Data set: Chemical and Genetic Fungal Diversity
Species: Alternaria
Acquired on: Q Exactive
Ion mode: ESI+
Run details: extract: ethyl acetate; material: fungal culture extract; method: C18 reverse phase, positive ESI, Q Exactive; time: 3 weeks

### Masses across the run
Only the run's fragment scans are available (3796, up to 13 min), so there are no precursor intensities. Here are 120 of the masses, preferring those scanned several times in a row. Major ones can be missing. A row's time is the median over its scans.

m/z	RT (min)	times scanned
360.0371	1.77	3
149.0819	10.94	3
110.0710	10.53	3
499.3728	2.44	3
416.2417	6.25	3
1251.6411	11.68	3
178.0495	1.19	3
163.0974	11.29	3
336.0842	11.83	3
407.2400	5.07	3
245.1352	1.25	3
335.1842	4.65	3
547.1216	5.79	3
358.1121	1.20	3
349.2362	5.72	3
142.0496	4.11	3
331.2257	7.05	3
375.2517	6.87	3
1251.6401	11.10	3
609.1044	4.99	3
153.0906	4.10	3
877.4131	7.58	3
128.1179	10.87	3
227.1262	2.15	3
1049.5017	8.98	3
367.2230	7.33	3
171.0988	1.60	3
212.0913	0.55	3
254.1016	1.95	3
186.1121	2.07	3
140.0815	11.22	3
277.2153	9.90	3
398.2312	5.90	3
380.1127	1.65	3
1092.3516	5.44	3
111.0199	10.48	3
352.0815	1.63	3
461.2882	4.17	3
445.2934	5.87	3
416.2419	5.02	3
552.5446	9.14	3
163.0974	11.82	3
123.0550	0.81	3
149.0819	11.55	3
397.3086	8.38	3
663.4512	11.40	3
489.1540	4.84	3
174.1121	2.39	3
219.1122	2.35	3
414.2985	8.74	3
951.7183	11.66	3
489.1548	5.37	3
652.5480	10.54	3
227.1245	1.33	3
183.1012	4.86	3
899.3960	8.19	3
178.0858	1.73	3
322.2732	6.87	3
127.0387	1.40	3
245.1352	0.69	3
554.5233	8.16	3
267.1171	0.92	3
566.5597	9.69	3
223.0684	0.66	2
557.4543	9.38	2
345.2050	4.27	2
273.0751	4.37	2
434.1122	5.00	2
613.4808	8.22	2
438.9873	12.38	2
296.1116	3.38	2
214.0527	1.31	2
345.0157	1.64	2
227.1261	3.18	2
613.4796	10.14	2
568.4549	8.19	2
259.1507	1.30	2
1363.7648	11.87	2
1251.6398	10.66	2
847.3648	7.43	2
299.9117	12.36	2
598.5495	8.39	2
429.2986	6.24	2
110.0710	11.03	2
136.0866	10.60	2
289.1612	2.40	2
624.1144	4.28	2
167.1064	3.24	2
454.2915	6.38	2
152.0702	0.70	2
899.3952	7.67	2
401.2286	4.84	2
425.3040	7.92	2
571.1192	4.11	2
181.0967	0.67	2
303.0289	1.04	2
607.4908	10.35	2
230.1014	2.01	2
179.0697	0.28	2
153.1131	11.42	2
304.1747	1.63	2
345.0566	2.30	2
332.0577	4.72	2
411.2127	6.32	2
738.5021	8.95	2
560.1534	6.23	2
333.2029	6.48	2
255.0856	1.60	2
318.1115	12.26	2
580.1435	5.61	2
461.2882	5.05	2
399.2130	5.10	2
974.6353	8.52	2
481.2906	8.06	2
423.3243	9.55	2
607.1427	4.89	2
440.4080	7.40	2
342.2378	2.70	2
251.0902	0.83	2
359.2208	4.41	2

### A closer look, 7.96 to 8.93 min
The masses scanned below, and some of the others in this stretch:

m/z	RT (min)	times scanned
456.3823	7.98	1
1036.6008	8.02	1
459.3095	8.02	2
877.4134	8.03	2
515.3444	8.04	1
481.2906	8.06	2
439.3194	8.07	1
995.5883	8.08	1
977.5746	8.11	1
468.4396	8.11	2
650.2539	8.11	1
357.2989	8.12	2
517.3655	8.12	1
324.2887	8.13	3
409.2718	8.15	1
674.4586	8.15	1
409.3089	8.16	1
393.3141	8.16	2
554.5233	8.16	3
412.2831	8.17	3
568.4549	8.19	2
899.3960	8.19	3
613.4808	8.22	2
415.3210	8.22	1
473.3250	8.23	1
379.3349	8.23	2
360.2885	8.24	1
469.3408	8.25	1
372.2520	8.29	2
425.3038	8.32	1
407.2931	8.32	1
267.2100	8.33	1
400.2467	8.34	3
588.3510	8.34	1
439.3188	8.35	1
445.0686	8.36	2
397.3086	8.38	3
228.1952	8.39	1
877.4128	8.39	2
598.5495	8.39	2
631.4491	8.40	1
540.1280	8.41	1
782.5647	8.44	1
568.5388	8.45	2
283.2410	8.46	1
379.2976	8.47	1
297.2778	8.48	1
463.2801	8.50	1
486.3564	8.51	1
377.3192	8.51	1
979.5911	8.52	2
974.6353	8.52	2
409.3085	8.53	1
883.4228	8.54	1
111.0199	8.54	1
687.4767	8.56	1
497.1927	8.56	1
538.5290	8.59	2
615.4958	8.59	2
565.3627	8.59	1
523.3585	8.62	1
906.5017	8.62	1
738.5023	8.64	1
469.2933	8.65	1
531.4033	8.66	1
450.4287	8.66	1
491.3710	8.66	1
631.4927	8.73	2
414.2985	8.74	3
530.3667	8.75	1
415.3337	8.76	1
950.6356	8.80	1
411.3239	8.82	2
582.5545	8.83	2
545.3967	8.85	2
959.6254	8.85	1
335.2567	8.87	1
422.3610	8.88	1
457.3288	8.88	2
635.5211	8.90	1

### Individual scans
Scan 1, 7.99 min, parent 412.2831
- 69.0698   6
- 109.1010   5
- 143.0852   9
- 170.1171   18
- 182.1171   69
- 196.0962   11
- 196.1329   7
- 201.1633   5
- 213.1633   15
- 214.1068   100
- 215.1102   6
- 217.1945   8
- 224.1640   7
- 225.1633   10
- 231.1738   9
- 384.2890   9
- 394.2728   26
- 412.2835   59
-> Ion formula C26H38NO3+; adduct and structure open. Confidence 0.99.
Peaks:
412.2835 = precursor
394.2728 = C26H36NO2+
384.2890 = C25H38NO2+
231.1738 = C16H23O+
225.1633 = C17H21+
224.1640 = C13H22NO2+
217.1945 = C16H25+
213.1633 = C16H21+
201.1633 = C15H21+
196.1329 = C11H18NO2+
196.0962 = C10H14NO3+
182.1171 = C10H16NO2+
170.1171 = C9H16NO2+
143.0852 = C11H11+
109.1010 = C8H13+
69.0698 = C5H9+

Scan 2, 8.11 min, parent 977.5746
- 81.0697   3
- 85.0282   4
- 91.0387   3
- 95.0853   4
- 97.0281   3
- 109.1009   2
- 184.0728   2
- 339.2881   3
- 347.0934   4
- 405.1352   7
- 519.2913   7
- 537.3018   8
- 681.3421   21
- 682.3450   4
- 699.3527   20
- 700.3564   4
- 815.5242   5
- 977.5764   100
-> Ion formula probably C51H86NaO16+. Confidence 0.76.
Peaks:
977.5764 = precursor
815.5242 = C45H76NaO11+
699.3527 = C33H56NaO14+
681.3421 = C33H54NaO13+
519.2913 = C27H44NaO8+
405.1352 = C15H26NaO11+
347.0934 = C12H20NaO10+
339.2881 = C21H39O3+
109.1009 = C8H13+
97.0281 = C5H5O2+
95.0853 = C7H11+
91.0387 = C3H7O3+
85.0282 = C4H5O2+
81.0697 = C6H9+

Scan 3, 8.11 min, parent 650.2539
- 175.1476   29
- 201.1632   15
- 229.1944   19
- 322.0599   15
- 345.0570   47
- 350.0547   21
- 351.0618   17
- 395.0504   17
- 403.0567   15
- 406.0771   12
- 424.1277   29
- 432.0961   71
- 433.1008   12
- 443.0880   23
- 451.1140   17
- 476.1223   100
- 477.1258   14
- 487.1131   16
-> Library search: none. Formula: undetermined.

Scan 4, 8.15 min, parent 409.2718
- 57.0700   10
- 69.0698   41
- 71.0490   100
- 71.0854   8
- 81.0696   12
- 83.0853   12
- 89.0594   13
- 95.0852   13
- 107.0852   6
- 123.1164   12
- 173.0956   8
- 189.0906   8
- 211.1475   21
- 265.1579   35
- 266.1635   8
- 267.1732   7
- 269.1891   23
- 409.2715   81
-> Ion formula probably C27H37O3+. Confidence 0.59.
Peaks:
409.2715 = precursor
269.1891 = C19H25O+
267.1732 = C19H23O+
265.1579 = C19H21O+
211.1475 = C16H19+
189.0906 = C12H13O2+
173.0956 = C12H13O+
123.1164 = C9H15+
107.0852 = C8H11+
95.0852 = C7H11+
83.0853 = C6H11+
81.0696 = C6H9+
71.0854 = C5H11+
71.0490 = C4H7O+
69.0698 = C5H9+
57.0700 = C4H9+

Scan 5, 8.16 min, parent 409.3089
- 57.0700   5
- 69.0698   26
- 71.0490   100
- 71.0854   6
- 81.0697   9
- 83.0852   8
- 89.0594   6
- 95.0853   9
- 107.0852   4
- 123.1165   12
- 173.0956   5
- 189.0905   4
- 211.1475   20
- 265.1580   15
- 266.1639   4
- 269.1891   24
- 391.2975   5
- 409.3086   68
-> Ion formula C28H41O2+; adduct and structure open. Confidence 0.96. Likely class: Steroids and steroid derivatives.
Peaks:
409.3086 = precursor
391.2975 = C28H39O+
269.1891 = C19H25O+
265.1580 = C19H21O+
211.1475 = C16H19+
189.0905 = C12H13O2+
173.0956 = C12H13O+
123.1165 = C9H15+
107.0852 = C8H11+
95.0853 = C7H11+
83.0852 = C6H11+
81.0697 = C6H9+
71.0854 = C5H11+
71.0490 = C4H7O+
69.0698 = C5H9+
57.0700 = C4H9+

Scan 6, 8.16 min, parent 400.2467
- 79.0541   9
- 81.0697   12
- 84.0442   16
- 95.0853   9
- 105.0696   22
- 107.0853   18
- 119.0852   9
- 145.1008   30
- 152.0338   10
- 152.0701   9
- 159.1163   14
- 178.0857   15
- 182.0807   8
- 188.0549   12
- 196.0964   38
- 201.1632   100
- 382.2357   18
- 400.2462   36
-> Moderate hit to Altersetin, CC=CC=CC1C=CC2CC(C)CCC2C1(C)C(O)=C1C(=O)C(C(C)O)N=C1O; C24H33NO4 as [M+H]+. The formula is firmer than the structure. The isomer CC=CC=CC1C=CC2CC(C)CCC2C1(C)C(=O)c1c(O)[nH]c(C(C)O)c1O fits about as well.
Peaks:
400.2462 = precursor
382.2357 = C24H32NO3+
201.1632 = C15H21+
196.0964 = C10H14NO3+
182.0807 = C9H12NO3+
178.0857 = C10H12NO2+
159.1163 = C12H15+
152.0701 = C8H10NO2+
152.0338 = C7H6NO3+
145.1008 = C11H13+
119.0852 = C9H11+
107.0853 = C8H11+
105.0696 = C8H9+
95.0853 = C7H11+
84.0442 = C4H6NO+
81.0697 = C6H9+
79.0541 = C6H7+

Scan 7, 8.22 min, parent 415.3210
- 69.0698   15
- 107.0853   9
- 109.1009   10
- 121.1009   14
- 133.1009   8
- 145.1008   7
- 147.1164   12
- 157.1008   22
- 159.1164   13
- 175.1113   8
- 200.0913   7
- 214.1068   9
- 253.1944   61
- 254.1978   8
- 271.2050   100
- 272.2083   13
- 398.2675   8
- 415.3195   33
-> Level 3: C27H42O3 | [M+H]+ | diosgenin or isomer | CC1CCC2(OC1)OC1CC3C4CC=C5CC(O)CCC5(C)C4CCC3(C)C1C2C.
Peaks:
415.3195 = precursor
271.2050 = C19H27O+
253.1944 = C19H25+
175.1113 = C12H15O+
159.1164 = C12H15+
157.1008 = C12H13+
147.1164 = C11H15+
145.1008 = C11H13+
133.1009 = C10H13+
121.1009 = C9H13+
109.1009 = C8H13+
107.0853 = C8H11+

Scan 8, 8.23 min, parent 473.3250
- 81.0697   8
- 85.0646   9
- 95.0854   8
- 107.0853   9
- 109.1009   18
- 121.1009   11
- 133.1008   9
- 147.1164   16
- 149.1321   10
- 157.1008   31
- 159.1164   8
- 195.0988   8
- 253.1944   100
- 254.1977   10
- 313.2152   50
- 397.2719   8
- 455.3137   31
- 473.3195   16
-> Ion formula C29H45O5+; adduct and structure open. Confidence 1.00.
Peaks:
473.3195 = precursor
455.3137 = C29H43O4+
397.2719 = C26H37O3+
313.2152 = C21H29O2+
253.1944 = C19H25+
159.1164 = C12H15+
157.1008 = C12H13+
149.1321 = C11H17+
147.1164 = C11H15+
133.1008 = C10H13+
121.1009 = C9H13+
109.1009 = C8H13+
107.0853 = C8H11+
95.0854 = C7H11+
85.0646 = C5H9O+
81.0697 = C6H9+

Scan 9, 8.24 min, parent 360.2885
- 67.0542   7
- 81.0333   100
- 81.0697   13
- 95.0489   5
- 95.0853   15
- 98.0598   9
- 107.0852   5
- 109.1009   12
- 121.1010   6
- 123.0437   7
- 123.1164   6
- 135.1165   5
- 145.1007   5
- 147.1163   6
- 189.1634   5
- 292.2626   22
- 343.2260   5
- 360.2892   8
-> Ion C23H38NO2+, likely [M+H]+ of C23H37NO2; structure open. Confidence 0.90.
Ranked candidates for C23H37NO2 [M+H]+:
N-(furan-3-ylmethyl)octadeca-9,12-dienamide, CCCCCC=CCC=CCCCCCCCC(=O)NCc1ccoc1 12%
CCCCCC=CCC=CCCCCCCCC(=O)NCc1ccco1 (in silico) 11%
not listed 77%
Peaks:
360.2892 = precursor
292.2626 = C19H34NO+
189.1634 = C14H21+
147.1163 = C11H15+
145.1007 = C11H13+
135.1165 = C10H15+
123.1164 = C9H15+
123.0437 = C7H7O2+
121.1010 = C9H13+
109.1009 = C8H13+
107.0852 = C8H11+
98.0598 = C5H8NO+
95.0853 = C7H11+
95.0489 = C6H7O+
81.0697 = C6H9+
81.0333 = C5H5O+
67.0542 = C5H7+

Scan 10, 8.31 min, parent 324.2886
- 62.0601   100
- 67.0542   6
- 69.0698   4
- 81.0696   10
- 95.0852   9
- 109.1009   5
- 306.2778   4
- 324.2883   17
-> [M+H]+ of NAE 18:2, C20H37NO2. Confidence 0.98.
Peaks:
324.2883 = precursor
306.2778 = C20H36NO+
109.1009 = C8H13+
95.0852 = C7H11+
81.0696 = C6H9+
69.0698 = C5H9+
67.0542 = C5H7+
62.0601 = C2H8NO+

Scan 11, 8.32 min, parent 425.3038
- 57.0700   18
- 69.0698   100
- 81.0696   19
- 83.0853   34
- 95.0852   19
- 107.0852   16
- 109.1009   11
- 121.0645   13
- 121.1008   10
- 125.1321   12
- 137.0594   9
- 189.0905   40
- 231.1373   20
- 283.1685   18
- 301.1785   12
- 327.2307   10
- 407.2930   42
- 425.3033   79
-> Ion formula C28H41O3+; adduct and structure open. Confidence 1.00.
Peaks:
425.3033 = precursor
407.2930 = C28H39O2+
327.2307 = C22H31O2+
301.1785 = C19H25O3+
283.1685 = C19H23O2+
231.1373 = C15H19O2+
189.0905 = C12H13O2+
137.0594 = C8H9O2+
125.1321 = C9H17+
121.1008 = C9H13+
121.0645 = C8H9O+
109.1009 = C8H13+
107.0852 = C8H11+
95.0852 = C7H11+
83.0853 = C6H11+
81.0696 = C6H9+
69.0698 = C5H9+
57.0700 = C4H9+

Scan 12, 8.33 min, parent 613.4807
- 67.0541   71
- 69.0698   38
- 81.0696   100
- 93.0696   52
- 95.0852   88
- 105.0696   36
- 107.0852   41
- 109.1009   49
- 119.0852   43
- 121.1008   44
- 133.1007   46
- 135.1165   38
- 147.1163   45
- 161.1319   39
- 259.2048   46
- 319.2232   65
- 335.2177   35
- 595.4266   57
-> Ion formula C39H65O5+; adduct and structure open. Confidence 0.98.
Peaks:
259.2048 = C18H27O+
161.1319 = C12H17+
147.1163 = C11H15+
135.1165 = C10H15+
133.1007 = C10H13+
121.1008 = C9H13+
119.0852 = C9H11+
109.1009 = C8H13+
107.0852 = C8H11+
105.0696 = C8H9+
95.0852 = C7H11+
93.0696 = C7H9+
81.0696 = C6H9+
69.0698 = C5H9+
67.0541 = C5H7+

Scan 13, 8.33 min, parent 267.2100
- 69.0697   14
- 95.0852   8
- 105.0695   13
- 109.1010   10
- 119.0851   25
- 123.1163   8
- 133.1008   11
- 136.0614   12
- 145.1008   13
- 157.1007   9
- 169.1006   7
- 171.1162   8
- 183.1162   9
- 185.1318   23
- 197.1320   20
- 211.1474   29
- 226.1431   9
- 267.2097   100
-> Ion formula C20H27+; adduct and structure open. Confidence 1.00.
Peaks:
267.2097 = precursor
211.1474 = C16H19+
197.1320 = C15H17+
185.1318 = C14H17+
183.1162 = C14H15+
171.1162 = C13H15+
169.1006 = C13H13+
157.1007 = C12H13+
145.1008 = C11H13+
133.1008 = C10H13+
123.1163 = C9H15+
119.0851 = C9H11+
109.1010 = C8H13+
105.0695 = C8H9+
95.0852 = C7H11+
69.0697 = C5H9+

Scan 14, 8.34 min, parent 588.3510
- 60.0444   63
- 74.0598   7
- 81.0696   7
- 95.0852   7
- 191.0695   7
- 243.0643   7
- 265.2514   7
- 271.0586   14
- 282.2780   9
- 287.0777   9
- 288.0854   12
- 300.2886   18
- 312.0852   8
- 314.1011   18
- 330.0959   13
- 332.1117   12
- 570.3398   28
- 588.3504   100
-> Ion formula probably C33H50NO8+. Confidence 0.63.
Peaks:
588.3504 = precursor
570.3398 = C33H48NO7+
332.1117 = C17H18NO6+
330.0959 = C17H16NO6+
314.1011 = C17H16NO5+
312.0852 = C17H14NO5+
300.2886 = C18H38NO2+
288.0854 = C15H14NO5+
287.0777 = C15H13NO5+•
282.2780 = C18H36NO+
271.0586 = C15H11O5+
265.2514 = C18H33O+
243.0643 = C14H11O4+
191.0695 = C11H11O3+
95.0852 = C7H11+
81.0696 = C6H9+
74.0598 = C3H8NO+
60.0444 = C2H6NO+

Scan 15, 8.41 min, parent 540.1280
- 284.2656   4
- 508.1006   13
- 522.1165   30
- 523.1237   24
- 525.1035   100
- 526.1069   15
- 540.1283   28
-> [M+H]+ of C30H21NO9; a weak lead is Fredericamycin A, CC=CC=Cc1cc2cc3c(c(O)c2c(=O)[nH]1)C1(CC3)C(O)=c2c(=O)c3c(=O)cc(OC)c(=O)c=3c(=O)c2=C1O or something close to it. Confidence 0.52.
Ranked candidates for C30H21NO9 [M+H]+:
Fredericamycin A, CC=CC=Cc1cc2cc3c(c(O)c2c(=O)[nH]1)C1(CC3)C(O)=c2c(=O)c3c(=O)cc(OC)c(=O)c=3c(=O)c2=C1O 30%
CC=CC=Cc1cc2cc3c(c(O)c2c(=O)[nH]1)CC1(C3)C(O)=c2c(=O)c3c(=O)cc(OC)c(=O)c=3c(=O)c2=C1O 6%
not listed 64%
Peaks:
540.1283 = precursor
525.1035 = C29H19NO9+•
523.1237 = C30H21NO8+•
522.1165 = C30H20NO8+
508.1006 = C29H18NO8+

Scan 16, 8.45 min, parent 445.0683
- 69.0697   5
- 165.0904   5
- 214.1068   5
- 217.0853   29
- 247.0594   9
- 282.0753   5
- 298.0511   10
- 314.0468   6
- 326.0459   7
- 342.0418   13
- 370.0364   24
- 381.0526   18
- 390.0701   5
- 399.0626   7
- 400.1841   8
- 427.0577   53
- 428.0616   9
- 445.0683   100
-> Ion formula probably C20H17N2O8S+. Confidence 0.59.
Peaks:
445.0683 = precursor
427.0577 = C20H15N2O7S+
399.0626 = C19H15N2O6S+
381.0526 = C19H13N2O5S+
370.0364 = C18H12NO6S+
342.0418 = C17H12NO5S+
314.0468 = C16H12NO4S+
282.0753 = C16H12NO4+
247.0594 = C13H11O5+
217.0853 = C13H13O3+
69.0697 = C5H9+

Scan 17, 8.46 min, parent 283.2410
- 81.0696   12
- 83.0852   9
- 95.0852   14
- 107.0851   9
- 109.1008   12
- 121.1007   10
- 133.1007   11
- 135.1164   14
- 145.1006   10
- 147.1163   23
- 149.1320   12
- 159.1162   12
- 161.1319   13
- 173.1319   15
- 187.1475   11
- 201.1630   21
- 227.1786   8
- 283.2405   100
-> Ion formula probably C21H31+. Confidence 0.68.
Ranked candidates:
C=CC1CCC2C3C(O)CC4CC(O)CCC4(C)C3CCC12C as [M+H-2H2O]+ 20%
C=CC1CCC2C3CCC4CC(O)CCC4(C)C3CC(O)C12C as [M+H-2H2O]+ 9%
C=CC1CCC2C(=CC=C3CCCCC3=C)CCCC12C as [M+H]+ 5%
Allylestrenol, C=CCC1(O)CCC2C3CCC4=CCCCC4C3CCC21C as [M+H-H2O]+ 4%
not listed 62%
Peaks:
283.2405 = precursor
227.1786 = C17H23+
201.1630 = C15H21+
187.1475 = C14H19+
173.1319 = C13H17+
161.1319 = C12H17+
159.1162 = C12H15+
149.1320 = C11H17+
147.1163 = C11H15+
145.1006 = C11H13+
135.1164 = C10H15+
133.1007 = C10H13+
121.1007 = C9H13+
109.1008 = C8H13+
107.0851 = C8H11+
95.0852 = C7H11+
83.0852 = C6H11+
81.0696 = C6H9+

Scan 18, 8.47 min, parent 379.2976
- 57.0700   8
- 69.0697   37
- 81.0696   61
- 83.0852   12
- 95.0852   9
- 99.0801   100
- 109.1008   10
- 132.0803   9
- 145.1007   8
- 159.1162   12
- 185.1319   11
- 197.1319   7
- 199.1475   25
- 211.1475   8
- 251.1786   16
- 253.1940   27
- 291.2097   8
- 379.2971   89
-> Ion formula probably C27H39O+. Confidence 0.78.
Peaks:
379.2971 = precursor
291.2097 = C22H27+
253.1940 = C19H25+
251.1786 = C19H23+
211.1475 = C16H19+
199.1475 = C15H19+
197.1319 = C15H17+
185.1319 = C14H17+
159.1162 = C12H15+
145.1007 = C11H13+
109.1008 = C8H13+
99.0801 = C6H11O+
95.0852 = C7H11+
83.0852 = C6H11+
81.0696 = C6H9+
69.0697 = C5H9+
57.0700 = C4H9+

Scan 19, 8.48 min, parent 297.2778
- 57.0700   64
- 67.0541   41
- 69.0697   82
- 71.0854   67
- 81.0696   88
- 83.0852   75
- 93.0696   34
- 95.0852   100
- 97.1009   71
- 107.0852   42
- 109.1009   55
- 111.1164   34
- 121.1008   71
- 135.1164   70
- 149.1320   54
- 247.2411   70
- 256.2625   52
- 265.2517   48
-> Tentatively the lipid FA 18:1 methyl ester (C19H36O2, [M+H]+). Confidence 0.64.
Peaks:
265.2517 = C18H33O+
247.2411 = C18H31+
149.1320 = C11H17+
135.1164 = C10H15+
121.1008 = C9H13+
111.1164 = C8H15+
109.1009 = C8H13+
107.0852 = C8H11+
97.1009 = C7H13+
95.0852 = C7H11+
93.0696 = C7H9+
83.0852 = C6H11+
81.0696 = C6H9+
71.0854 = C5H11+
69.0697 = C5H9+
67.0541 = C5H7+
57.0700 = C4H9+

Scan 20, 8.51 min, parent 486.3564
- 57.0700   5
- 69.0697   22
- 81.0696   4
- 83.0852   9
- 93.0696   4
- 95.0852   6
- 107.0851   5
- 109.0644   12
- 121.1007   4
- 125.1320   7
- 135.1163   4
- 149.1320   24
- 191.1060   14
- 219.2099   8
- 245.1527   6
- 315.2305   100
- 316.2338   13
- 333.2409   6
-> Ion formula probably C30H48NO4+. Another ion of the same compound would help confirm this. Confidence 0.74.
Peaks:
333.2409 = C21H33O3+
315.2305 = C21H31O2+
245.1527 = C16H21O2+
219.2099 = C16H27+
191.1060 = C12H15O2+
149.1320 = C11H17+
135.1163 = C10H15+
125.1320 = C9H17+
121.1007 = C9H13+
109.0644 = C7H9O+
107.0851 = C8H11+
95.0852 = C7H11+
93.0696 = C7H9+
83.0852 = C6H11+
81.0696 = C6H9+
69.0697 = C5H9+
57.0700 = C4H9+

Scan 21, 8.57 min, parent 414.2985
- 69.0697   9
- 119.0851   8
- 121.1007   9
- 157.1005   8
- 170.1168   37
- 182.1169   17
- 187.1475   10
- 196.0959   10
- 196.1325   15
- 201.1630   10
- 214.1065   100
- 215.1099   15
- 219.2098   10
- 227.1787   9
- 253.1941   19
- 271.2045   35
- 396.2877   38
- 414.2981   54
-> Ion C26H40NO3+, likely [M+H]+ of C26H39NO3; structure open. Confidence 0.98.
Ranked candidates for C26H39NO3 [M+H]+:
CC=C(C)C1C=CC2CC(C)CC(C)C2C1C(O)=C1C(=O)C(C(C)CC)N(C)C1=O 28%
Trichobotrysin E, CC=C(C)C1C(C)=CC2CCCC(C)C2C1C(O)=C1C(=O)C(C(C)CC)N(C)C1=O 17%
not listed 55%
Peaks:
414.2981 = precursor
396.2877 = C26H38NO2+
271.2045 = C19H27O+
253.1941 = C19H25+
227.1787 = C17H23+
219.2098 = C16H27+
201.1630 = C15H21+
196.1325 = C11H18NO2+
196.0959 = C10H14NO3+
187.1475 = C14H19+
182.1169 = C10H16NO2+
170.1168 = C9H16NO2+
157.1005 = C12H13+
121.1007 = C9H13+
119.0851 = C9H11+
69.0697 = C5H9+

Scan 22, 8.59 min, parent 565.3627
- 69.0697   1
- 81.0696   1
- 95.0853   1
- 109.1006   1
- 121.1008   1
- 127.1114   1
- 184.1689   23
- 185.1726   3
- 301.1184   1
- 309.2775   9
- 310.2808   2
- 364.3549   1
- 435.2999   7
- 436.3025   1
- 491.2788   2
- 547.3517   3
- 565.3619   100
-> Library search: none. Candidate ion formulas, none certain: C34H49N2O5+ 0.78. Assuming C34H49N2O5+: peaks explained: 547.3517 C34H47N2O4+, 491.2788 C31H39O5+, 435.2999 C28H39N2O2+, 309.2775 C20H37O2+, 301.1184 C16H17N2O4+, 184.1689 C11H22NO+, 127.1114 C8H15O+, 121.1008 C9H13+, 109.1006 C8H13+, 95.0853 C7H11+, 81.0696 C6H9+, 69.0697 C5H9+. Mass differences fit H2O to 547.3517.

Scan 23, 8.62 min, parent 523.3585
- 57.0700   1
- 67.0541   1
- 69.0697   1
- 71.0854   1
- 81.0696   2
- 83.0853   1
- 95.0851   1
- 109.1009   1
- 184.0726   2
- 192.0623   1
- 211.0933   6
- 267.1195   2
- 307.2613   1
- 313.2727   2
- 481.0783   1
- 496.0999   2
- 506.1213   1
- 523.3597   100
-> Ion formula probably C28H52NaO7+.
Peaks:
523.3597 = precursor
313.2727 = C19H37O3+
307.2613 = C20H35O2+
267.1195 = C12H20NaO5+
211.0933 = C9H16NaO4+
109.1009 = C8H13+
95.0851 = C7H11+
83.0853 = C6H11+
81.0696 = C6H9+
71.0854 = C5H11+
69.0697 = C5H9+
67.0541 = C5H7+
57.0700 = C4H9+

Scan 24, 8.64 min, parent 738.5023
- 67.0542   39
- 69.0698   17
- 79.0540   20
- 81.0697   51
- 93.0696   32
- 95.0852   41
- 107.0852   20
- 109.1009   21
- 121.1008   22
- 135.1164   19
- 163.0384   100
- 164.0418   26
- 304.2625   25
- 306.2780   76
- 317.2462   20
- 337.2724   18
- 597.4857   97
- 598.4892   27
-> Ion formula C41H73NO8P+; adduct and structure open. Confidence 0.98.
Peaks:
597.4857 = C39H65O4+
337.2724 = C21H37O3+
317.2462 = C21H33O2+
306.2780 = C20H36NO+
304.2625 = C20H34NO+
163.0384 = C9H7O3+
135.1164 = C10H15+
121.1008 = C9H13+
109.1009 = C8H13+
107.0852 = C8H11+
95.0852 = C7H11+
93.0696 = C7H9+
81.0697 = C6H9+
79.0540 = C6H7+
69.0698 = C5H9+
67.0542 = C5H7+

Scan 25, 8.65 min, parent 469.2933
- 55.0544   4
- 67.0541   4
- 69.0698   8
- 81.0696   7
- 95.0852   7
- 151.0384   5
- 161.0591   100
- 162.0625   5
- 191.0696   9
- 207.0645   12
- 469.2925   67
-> Ion formula probably C29H41O5+. Confidence 0.78.
Peaks:
469.2925 = precursor
207.0645 = C11H11O4+
191.0696 = C11H11O3+
161.0591 = C10H9O2+
151.0384 = C8H7O3+
95.0852 = C7H11+
81.0696 = C6H9+
69.0698 = C5H9+
67.0541 = C5H7+
55.0544 = C4H7+

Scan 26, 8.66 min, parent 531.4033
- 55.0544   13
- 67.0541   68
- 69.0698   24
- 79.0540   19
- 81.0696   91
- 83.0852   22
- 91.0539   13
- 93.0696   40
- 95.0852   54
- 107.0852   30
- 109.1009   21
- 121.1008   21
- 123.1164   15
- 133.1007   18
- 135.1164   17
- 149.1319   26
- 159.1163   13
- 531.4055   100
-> Ion formula C33H55O5+; adduct and structure open. Confidence 0.99.
Peaks:
531.4055 = precursor
159.1163 = C12H15+
149.1319 = C11H17+
135.1164 = C10H15+
133.1007 = C10H13+
123.1164 = C9H15+
121.1008 = C9H13+
109.1009 = C8H13+
107.0852 = C8H11+
95.0852 = C7H11+
93.0696 = C7H9+
91.0539 = C7H7+
83.0852 = C6H11+
81.0696 = C6H9+
79.0540 = C6H7+
69.0698 = C5H9+
67.0541 = C5H7+
55.0544 = C4H7+

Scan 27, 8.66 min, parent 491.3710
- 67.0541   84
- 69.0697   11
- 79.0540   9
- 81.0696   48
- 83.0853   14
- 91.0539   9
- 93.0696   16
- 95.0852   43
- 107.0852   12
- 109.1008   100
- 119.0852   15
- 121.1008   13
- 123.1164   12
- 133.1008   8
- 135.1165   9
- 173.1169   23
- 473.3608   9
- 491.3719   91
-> Ion formula C30H51O5+; adduct and structure open. Confidence 0.98.
Peaks:
491.3719 = precursor
473.3608 = C30H49O4+
173.1169 = C9H17O3+
135.1165 = C10H15+
133.1008 = C10H13+
123.1164 = C9H15+
121.1008 = C9H13+
119.0852 = C9H11+
109.1008 = C8H13+
107.0852 = C8H11+
95.0852 = C7H11+
93.0696 = C7H9+
91.0539 = C7H7+
83.0853 = C6H11+
81.0696 = C6H9+
79.0540 = C6H7+
69.0697 = C5H9+
67.0541 = C5H7+

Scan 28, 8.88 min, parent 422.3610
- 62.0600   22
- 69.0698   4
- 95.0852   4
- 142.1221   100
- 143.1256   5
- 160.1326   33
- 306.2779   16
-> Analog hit: FA 18:2 amide of gamma-aminobutyric acid | [M+H]+ | delta +56.0626 | +C4H8. (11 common, 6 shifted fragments) Formula C26H47NO3, [M+H]+. The link is tentative.
Peaks:
160.1326 = C8H18NO2+
142.1221 = C8H16NO+
95.0852 = C7H11+

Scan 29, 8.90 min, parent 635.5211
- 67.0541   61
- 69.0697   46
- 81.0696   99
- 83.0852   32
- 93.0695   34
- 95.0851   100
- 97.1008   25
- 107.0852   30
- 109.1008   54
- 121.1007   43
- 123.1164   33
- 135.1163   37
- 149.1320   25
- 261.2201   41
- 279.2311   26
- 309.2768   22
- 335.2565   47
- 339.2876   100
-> Ion formula probably C39H71O6+.
Peaks:
339.2876 = C21H39O3+
335.2565 = C21H35O3+
309.2768 = C20H37O2+
279.2311 = C18H31O2+
261.2201 = C18H29O+
149.1320 = C11H17+
135.1163 = C10H15+
123.1164 = C9H15+
121.1007 = C9H13+
109.1008 = C8H13+
107.0852 = C8H11+
97.1008 = C7H13+
95.0851 = C7H11+
93.0695 = C7H9+
83.0852 = C6H11+
81.0696 = C6H9+
69.0697 = C5H9+
67.0541 = C5H7+

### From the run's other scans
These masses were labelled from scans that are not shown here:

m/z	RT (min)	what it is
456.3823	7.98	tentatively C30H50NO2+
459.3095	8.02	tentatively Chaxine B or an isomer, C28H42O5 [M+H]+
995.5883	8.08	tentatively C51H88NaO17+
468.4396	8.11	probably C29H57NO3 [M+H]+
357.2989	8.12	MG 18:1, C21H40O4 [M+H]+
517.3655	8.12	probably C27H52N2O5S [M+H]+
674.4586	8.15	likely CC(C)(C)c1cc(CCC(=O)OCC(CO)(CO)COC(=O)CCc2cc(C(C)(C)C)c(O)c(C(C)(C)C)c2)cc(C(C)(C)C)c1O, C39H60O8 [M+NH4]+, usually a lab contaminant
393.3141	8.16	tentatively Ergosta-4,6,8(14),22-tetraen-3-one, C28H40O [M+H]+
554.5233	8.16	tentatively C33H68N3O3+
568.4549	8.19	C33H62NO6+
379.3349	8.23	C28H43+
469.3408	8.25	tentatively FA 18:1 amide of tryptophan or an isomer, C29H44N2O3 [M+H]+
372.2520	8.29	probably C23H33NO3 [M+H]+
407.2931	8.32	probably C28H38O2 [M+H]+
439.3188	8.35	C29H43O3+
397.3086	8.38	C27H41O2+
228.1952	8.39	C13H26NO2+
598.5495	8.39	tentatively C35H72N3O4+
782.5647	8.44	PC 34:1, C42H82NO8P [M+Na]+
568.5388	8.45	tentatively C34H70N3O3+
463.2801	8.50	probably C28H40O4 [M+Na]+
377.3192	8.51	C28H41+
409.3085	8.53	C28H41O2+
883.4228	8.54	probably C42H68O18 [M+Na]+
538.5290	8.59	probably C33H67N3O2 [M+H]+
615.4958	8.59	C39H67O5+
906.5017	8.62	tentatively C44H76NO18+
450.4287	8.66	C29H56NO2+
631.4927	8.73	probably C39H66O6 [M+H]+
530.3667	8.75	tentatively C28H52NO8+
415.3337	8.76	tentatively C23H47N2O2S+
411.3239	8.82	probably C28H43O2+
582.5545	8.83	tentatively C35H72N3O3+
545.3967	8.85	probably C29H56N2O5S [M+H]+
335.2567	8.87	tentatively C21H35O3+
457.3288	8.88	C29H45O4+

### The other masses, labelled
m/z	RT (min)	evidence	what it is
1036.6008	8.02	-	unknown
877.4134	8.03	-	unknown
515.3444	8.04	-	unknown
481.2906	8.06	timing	probably [M+Na]+ of the molecule that gives 459.3095 (tentatively Chaxine B or an isomer)
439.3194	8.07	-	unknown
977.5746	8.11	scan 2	tentatively C51H86NaO16+
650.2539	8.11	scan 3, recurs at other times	unknown (perhaps background, or a peak's tail)
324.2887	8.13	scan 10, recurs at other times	NAE 18:2, C20H37NO2 [M+H]+ (perhaps background, or a peak's tail)
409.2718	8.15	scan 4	tentatively C27H37O3+
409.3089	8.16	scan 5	C28H41O2+
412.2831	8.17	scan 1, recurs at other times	C26H38NO3+ (perhaps background, or a peak's tail)
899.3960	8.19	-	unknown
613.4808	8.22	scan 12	C39H65O5+
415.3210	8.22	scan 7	tentatively diosgenin or an isomer, C27H42O3 [M+H]+
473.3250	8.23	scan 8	C29H45O5+
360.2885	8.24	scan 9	probably C23H37NO2 [M+H]+
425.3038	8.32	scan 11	C28H41O3+
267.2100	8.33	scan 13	C20H27+
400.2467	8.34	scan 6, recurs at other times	tentatively Altersetin or an isomer, C24H33NO4 [M+H]+ (perhaps background, or a peak's tail)
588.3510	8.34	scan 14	tentatively C33H50NO8+
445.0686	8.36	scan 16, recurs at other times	tentatively C20H17N2O8S+ (perhaps background, or a peak's tail)
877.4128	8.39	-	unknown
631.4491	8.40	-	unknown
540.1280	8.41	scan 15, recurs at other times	tentatively Fredericamycin A or an isomer, C30H21NO9 [M+H]+ (perhaps background, or a peak's tail)
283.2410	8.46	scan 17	tentatively C21H31+
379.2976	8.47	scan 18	tentatively C27H39O+
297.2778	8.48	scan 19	tentatively FA 18:1 methyl ester, C19H36O2 [M+H]+
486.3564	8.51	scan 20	tentatively C30H48NO4+
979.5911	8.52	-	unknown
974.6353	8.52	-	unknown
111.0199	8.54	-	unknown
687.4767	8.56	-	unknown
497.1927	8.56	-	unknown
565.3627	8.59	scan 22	unknown
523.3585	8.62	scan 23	tentatively C28H52NaO7+
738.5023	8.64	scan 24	C41H73NO8P+
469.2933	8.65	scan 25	tentatively C29H41O5+
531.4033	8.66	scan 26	C33H55O5+
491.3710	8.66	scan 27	C30H51O5+
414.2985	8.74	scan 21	probably C26H39NO3 [M+H]+
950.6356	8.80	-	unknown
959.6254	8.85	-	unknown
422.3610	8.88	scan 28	probably C26H47NO3 [M+H]+
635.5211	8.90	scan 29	tentatively C39H71O6+

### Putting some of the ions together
- At 8.02 min, 2 masses probably come from one molecule, tentatively Chaxine B or an isomer (C28H42O5): 459.3095 [M+H]+ and 481.2906 [M+Na]+.